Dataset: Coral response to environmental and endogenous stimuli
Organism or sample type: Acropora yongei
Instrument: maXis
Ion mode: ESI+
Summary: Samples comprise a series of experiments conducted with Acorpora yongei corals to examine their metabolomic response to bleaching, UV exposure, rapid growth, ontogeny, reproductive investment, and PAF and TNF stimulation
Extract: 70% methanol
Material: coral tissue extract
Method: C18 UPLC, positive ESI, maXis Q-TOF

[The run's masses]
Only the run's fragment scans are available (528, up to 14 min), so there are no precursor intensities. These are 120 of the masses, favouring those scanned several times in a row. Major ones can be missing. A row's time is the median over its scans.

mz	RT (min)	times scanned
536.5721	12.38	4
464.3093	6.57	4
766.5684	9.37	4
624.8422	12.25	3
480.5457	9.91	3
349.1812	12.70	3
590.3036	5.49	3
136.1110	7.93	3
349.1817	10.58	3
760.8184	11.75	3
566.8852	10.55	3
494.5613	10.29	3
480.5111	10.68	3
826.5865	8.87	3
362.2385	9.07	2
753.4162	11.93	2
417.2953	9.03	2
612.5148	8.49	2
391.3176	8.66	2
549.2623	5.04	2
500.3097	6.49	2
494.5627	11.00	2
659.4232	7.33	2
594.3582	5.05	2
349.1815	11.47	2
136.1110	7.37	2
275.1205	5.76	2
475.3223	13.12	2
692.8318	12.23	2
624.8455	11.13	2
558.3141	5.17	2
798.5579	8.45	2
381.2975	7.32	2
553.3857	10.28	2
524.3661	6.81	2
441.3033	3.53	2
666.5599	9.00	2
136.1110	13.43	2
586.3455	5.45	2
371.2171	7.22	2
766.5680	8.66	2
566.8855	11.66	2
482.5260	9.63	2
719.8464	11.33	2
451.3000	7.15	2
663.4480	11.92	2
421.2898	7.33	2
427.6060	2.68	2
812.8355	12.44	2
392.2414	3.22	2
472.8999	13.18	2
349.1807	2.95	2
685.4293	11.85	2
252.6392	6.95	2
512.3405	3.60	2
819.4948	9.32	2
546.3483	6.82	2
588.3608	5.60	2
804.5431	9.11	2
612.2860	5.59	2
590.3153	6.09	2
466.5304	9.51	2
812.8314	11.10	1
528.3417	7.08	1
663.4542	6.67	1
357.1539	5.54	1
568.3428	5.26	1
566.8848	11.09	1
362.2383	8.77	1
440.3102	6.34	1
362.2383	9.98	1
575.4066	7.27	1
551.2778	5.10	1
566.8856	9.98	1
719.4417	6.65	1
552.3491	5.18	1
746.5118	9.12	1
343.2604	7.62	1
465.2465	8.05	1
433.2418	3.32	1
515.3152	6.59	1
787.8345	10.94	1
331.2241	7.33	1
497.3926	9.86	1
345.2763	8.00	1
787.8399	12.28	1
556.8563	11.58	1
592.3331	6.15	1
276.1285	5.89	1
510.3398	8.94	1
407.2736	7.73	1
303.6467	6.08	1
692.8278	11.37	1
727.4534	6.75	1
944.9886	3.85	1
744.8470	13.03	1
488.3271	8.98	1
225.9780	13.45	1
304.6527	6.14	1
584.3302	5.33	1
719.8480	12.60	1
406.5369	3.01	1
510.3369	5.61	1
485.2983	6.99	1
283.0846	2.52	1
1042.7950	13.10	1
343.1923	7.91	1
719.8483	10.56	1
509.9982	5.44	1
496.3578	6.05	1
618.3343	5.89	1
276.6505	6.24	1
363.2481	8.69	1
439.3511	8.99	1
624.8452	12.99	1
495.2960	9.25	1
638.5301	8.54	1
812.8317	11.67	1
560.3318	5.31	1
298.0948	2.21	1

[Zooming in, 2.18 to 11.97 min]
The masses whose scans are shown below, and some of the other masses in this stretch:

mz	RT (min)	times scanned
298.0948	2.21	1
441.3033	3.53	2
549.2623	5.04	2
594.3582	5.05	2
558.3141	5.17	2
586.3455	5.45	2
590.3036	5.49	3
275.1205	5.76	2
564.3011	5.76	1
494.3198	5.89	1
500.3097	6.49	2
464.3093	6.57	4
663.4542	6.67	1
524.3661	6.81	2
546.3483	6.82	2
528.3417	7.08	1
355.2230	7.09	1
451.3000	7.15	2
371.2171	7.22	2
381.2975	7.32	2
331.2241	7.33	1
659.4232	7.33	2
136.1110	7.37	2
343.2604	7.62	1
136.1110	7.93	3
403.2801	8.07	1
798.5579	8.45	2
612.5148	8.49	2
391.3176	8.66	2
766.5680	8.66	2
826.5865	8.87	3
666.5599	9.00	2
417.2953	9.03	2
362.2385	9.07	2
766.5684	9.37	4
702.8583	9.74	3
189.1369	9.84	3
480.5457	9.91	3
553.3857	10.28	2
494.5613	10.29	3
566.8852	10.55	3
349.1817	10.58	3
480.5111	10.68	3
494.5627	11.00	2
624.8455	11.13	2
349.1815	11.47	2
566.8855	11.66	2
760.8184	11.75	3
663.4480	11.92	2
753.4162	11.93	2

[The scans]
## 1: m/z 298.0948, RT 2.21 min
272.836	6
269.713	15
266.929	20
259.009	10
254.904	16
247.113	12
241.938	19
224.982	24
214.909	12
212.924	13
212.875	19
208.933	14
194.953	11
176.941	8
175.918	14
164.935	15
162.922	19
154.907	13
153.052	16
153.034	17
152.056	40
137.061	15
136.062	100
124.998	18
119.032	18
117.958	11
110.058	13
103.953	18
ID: Tentative composition C11H16N5O3S+. A better scan would help confirm this. Some main peaks are unassigned, so the spectrum may be mixed.

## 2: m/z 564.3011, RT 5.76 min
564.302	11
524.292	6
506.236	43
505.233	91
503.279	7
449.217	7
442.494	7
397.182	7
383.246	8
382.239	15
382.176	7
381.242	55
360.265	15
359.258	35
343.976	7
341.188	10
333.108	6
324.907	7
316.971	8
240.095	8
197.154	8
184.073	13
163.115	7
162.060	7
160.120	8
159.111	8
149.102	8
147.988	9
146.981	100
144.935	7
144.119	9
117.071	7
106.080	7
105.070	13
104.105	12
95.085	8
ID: Likely the lipid LPC 20:5 (C28H48NO7P, [M+Na]+).
Peak assignments: 564.302 = C28H48NNaO7P+ precursor | 505.233 = C25H39NaO7P+ loss of C3H9N | 397.182 = C20H30O6P+ | 197.154 = C12H21O2+ | 146.981 = C2H5NaO4P+ | 117.071 = C9H9+ | 105.070 = C8H9+ | 104.105 = C5H14NO+ | 95.085 = C7H11+

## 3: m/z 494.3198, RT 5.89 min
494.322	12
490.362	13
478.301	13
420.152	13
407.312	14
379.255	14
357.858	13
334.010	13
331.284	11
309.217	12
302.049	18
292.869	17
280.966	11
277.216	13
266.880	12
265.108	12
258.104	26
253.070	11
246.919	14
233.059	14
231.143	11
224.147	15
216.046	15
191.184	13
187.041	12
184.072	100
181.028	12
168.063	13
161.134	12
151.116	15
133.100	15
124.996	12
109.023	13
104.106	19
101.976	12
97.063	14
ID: A weak lead: LPC 16:1, C24H48NO7P, [M+H]+.

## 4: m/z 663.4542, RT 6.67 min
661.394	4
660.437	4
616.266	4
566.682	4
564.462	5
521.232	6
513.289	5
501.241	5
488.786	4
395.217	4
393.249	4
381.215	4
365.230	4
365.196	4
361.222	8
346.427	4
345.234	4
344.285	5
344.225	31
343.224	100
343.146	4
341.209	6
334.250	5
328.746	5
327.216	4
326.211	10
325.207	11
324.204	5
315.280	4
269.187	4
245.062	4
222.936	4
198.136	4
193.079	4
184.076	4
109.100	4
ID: Tentative composition C40H64NaO6+.

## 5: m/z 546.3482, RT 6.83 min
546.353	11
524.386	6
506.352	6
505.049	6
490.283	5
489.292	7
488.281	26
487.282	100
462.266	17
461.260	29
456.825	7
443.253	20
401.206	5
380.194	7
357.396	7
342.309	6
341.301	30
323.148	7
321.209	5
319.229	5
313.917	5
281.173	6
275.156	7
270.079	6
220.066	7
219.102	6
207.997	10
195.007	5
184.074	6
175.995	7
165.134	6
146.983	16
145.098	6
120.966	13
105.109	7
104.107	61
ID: A weak lead: LPC 18:0, C26H54NO7P, [M+Na]+.
Peak assignments: 546.353 = C26H54NNaO7P+ precursor | 489.292 = C23H47NaO7P+ loss of C3H7N | 487.282 = C23H45NaO7P+ loss of C3H9N | 461.260 = C21H43NaO7P+ loss of C5H11N | 443.253 = C21H41NaO6P+ | 401.206 = C18H35NaO6P+ | 341.301 = C21H41O3+ | 219.102 = C13H15O3+ | 104.107 = C5H14NO+

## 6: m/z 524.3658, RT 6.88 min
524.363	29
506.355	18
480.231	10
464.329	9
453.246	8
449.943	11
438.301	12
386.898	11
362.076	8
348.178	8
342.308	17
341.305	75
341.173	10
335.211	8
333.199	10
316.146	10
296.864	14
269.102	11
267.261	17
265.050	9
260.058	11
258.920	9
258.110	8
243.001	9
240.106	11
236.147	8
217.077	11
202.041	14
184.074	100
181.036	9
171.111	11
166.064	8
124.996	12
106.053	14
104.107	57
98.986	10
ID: Appears at about the same time as scan 5, and the two masses fit one molecule, C26H54NO7P, as [M+Na]+ there and [M+H]+ here. So this ion is probably C26H55NO7P+.
Peak assignments: 506.355 = C26H53NO6P+ loss of H2O | 438.301 = C21H45NO6P+ loss of C5H10O | 341.305 = C21H41O3+ | 341.173 = C14H30O7P+ | 104.107 = C5H14NO+ | 98.986 = H4O4P+

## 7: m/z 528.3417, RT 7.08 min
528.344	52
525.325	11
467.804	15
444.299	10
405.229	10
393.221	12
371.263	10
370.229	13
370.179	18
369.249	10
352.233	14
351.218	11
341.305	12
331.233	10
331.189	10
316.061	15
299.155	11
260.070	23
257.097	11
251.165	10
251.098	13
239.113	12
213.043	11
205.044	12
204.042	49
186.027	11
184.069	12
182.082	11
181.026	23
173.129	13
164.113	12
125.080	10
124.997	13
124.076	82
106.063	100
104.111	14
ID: Tentative composition C28H51NO6P+. A better scan would help confirm this.
Peak assignments: 528.344 = C28H51NO6P+ precursor | 370.179 = C18H29NO5P+ | 341.305 = C21H41O3+ | 251.165 = C15H23O3+ | 182.082 = C9H12NO3+ | 124.076 = C7H10NO+ | 106.063 = C7H8N+
Candidates for C28H50NO6P [M+H]+, with the chance of each: 28% CCCCCCCCCCCCCCCCCC1OCC(COP(=O)([O-])OCC[n+]2ccccc2)O1 | 72% other

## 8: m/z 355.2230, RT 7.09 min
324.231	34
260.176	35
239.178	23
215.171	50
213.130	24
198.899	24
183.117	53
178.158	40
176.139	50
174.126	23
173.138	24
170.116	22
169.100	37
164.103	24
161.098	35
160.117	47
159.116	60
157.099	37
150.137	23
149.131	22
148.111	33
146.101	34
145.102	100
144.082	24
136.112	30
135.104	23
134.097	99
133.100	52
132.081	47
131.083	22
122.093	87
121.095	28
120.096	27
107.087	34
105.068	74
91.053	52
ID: C22H28FN2O+; most likely C22H27FN2O as [M+H]+. No structure assigned. A better scan would help confirm this.
Peak assignments: 174.126 = C12H16N+ | 169.100 = C13H13+ | 161.098 = C11H13O+ | 159.116 = C12H15+ | 157.099 = C12H13+ | 149.131 = C11H17+ | 148.111 = C10H14N+ | 133.100 = C10H13+ | 105.068 = C8H9+ | 91.053 = C7H7+
Candidates for C22H27FN2O [M+H]+, with the chance of each: 34% CCC(=O)N(c1ccc(F)cc1)C1CCN(CCc2ccccc2)CC1 | 3% CCC(=O)N(c1ccccc1F)C1CCN(CCc2ccccc2)CC1 | 63% other

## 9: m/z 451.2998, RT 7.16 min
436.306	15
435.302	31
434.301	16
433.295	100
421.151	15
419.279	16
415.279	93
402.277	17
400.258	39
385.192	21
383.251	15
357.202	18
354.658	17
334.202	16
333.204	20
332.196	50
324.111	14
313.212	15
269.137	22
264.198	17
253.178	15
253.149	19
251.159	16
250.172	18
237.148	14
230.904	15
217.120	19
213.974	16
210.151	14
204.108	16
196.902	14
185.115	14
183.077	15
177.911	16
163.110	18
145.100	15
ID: Tentative composition C24H44NaO6+. A better scan would help confirm this.
Peak assignments: 433.295 = C24H42NaO5+ loss of H2O | 419.279 = C23H40NaO5+ loss of CH4O | 333.204 = C18H30NaO4+ | 251.159 = C13H24NaO3+

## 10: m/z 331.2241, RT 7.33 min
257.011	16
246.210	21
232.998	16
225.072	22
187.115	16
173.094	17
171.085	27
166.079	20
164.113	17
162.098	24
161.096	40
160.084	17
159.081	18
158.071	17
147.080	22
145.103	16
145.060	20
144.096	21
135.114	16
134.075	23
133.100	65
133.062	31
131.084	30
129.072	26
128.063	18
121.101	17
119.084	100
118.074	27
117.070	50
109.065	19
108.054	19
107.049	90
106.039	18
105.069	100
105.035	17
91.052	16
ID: Tentative composition C21H31O3+.
Peak assignments: 161.096 = C11H13O+ | 159.081 = C11H11O+ | 147.080 = C10H11O+ | 145.103 = C11H13+ | 133.100 = C10H13+ | 131.084 = C10H11+ | 121.101 = C9H13+ | 119.084 = C9H11+ | 117.070 = C9H9+ | 109.065 = C7H9O+ | 107.049 = C7H7O+ | 105.069 = C8H9+ | 105.035 = C7H5O+

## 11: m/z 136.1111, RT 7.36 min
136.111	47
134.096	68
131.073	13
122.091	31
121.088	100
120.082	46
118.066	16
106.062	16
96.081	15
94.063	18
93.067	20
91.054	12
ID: The ion is C9H14N+.

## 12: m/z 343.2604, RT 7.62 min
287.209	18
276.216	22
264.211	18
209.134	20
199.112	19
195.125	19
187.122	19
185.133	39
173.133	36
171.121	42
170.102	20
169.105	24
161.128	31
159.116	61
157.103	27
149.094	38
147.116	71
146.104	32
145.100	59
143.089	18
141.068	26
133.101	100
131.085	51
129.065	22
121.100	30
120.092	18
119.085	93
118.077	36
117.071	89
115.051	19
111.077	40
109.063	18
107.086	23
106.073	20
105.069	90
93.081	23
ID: Tentative composition C23H35O2+.
Peak assignments: 199.112 = C14H15O+ | 185.133 = C14H17+ | 173.133 = C13H17+ | 159.116 = C12H15+ | 157.103 = C12H13+ | 147.116 = C11H15+ | 145.100 = C11H13+ | 133.101 = C10H13+ | 131.085 = C10H11+ | 121.100 = C9H13+ | 119.085 = C9H11+ | 117.071 = C9H9+ | 107.086 = C8H11+ | 105.069 = C8H9+

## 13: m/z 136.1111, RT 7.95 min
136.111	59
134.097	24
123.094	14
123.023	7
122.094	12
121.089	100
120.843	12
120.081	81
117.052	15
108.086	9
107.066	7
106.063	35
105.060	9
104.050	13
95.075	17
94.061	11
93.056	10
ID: Tentative composition C9H14N+. A better scan would help confirm this.
Peak assignments: 136.111 = C9H14N+ precursor | 120.081 = C8H10N+ loss of CH4

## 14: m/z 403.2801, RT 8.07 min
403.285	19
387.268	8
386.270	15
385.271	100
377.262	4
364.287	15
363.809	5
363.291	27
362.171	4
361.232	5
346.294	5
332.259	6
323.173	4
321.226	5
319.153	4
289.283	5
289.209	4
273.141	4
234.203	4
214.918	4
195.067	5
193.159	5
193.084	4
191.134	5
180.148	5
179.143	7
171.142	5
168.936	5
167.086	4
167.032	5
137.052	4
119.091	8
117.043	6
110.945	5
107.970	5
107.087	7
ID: Tentative composition C23H40NaO4+. A better scan would help confirm this.
Peak assignments: 403.285 = C23H40NaO4+ precursor | 385.271 = C23H38NaO3+ loss of H2O | 377.262 = C21H38NaO4+ loss of C2H2 | 361.232 = C20H34NaO4+ loss of C3H6 | 193.159 = C13H21O+ | 167.086 = C13H11+ | 107.087 = C8H11+

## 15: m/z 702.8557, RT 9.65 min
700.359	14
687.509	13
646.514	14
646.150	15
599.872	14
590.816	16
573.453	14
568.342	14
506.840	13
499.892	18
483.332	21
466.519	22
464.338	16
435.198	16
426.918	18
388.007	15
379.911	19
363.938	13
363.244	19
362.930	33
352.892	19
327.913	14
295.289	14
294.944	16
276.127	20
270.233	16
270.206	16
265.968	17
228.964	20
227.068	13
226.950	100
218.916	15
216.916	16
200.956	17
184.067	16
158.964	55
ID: Probably not a sample metabolite as such: salt cluster ion, C7H14O21P2Na9+. A better scan would help confirm this.

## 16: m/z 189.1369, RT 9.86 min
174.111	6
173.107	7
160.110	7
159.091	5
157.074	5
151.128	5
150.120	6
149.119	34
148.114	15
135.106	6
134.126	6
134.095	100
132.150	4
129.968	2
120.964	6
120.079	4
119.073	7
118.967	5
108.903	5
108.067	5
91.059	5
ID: C12H17N2+; most likely C12H16N2 as [M+H]+. No structure assigned.
Peak assignments: 173.107 = C11H13N2+ loss of CH4 | 160.110 = C11H14N+ loss of CH3N | 159.091 = C10H11N2+ loss of C2H6 | 134.095 = C9H12N+ loss of C3H5N | 120.079 = C8H10N+ loss of C4H7N

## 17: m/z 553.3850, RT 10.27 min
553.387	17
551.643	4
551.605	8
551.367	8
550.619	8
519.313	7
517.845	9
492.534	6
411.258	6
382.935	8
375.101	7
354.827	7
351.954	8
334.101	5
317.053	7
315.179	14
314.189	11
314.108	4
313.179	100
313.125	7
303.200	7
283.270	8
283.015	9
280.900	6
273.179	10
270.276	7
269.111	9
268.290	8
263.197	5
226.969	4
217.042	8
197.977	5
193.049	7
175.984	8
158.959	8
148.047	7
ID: Tentatively vitamin e succinate, Cc1c(C)c2c(c(C)c1OC(=O)CCC(=O)O)CCC(C)(CCCC(C)CCCC(C)CCCC(C)C)O2 or a related isomer (C33H54O5, [M+Na]+).
Peak assignments: 553.387 = C33H54NaO5+ precursor | 269.111 = C15H18NaO3+ | 263.197 = C15H28NaO2+

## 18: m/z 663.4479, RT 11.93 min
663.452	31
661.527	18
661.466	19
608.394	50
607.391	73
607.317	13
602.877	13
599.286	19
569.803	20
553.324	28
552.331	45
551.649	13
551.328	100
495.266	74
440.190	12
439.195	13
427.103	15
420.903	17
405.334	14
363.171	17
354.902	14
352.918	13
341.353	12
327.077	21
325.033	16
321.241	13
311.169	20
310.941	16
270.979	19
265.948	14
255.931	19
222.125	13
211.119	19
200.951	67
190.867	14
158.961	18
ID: Tentative composition C42H64O4P+. Some main peaks are unassigned, so the spectrum may be mixed.

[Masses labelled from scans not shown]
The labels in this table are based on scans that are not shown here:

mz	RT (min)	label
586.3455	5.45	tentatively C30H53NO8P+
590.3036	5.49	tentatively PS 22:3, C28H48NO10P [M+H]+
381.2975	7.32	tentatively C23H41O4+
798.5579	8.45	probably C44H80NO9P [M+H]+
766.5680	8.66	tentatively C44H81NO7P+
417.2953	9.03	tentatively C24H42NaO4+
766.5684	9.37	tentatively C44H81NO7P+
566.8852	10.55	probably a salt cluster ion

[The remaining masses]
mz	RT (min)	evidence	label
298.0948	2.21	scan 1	tentatively C11H16N5O3S+ (the spectrum may be mixed)
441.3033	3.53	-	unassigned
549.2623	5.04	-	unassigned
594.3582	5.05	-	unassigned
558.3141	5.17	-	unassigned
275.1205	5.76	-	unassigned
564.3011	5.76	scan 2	likely LPC 20:5, C28H48NO7P [M+Na]+
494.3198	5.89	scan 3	tentatively LPC 16:1, C24H48NO7P [M+H]+
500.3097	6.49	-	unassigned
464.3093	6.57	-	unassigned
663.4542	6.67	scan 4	tentatively C40H64NaO6+
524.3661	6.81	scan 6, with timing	probably [M+H]+ of the molecule that gives 546.3483 (tentatively LPC 18:0)
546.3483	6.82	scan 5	tentatively LPC 18:0, C26H54NO7P [M+Na]+
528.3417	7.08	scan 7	tentatively C28H51NO6P+
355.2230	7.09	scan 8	probably C22H27FN2O [M+H]+
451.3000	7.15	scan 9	tentatively C24H44NaO6+
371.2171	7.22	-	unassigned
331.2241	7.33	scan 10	tentatively C21H31O3+
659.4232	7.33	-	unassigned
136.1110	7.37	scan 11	probably C9H14N+
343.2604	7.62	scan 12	tentatively C23H35O2+
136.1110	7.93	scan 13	tentatively C9H14N+
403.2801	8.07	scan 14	tentatively C23H40NaO4+
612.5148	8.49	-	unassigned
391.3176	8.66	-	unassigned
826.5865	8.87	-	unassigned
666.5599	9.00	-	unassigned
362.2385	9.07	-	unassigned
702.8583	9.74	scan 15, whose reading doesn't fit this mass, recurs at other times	unassigned (perhaps background, or a peak's tail)
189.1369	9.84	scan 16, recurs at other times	probably C12H16N2 [M+H]+ (perhaps background, or a peak's tail)
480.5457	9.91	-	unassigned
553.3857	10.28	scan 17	tentatively vitamin e succinate or an isomer, C33H54O5 [M+Na]+
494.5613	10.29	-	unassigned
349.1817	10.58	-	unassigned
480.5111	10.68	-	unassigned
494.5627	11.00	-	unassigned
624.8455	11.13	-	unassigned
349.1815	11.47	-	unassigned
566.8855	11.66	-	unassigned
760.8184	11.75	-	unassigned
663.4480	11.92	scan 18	tentatively C42H64O4P+ (the spectrum may be mixed)
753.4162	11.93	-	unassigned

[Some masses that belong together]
- At 6.82 min, 2 masses probably come from one molecule, tentatively LPC 18:0 (C26H54NO7P): 546.3483 [M+Na]+ and 524.3661 [M+H]+.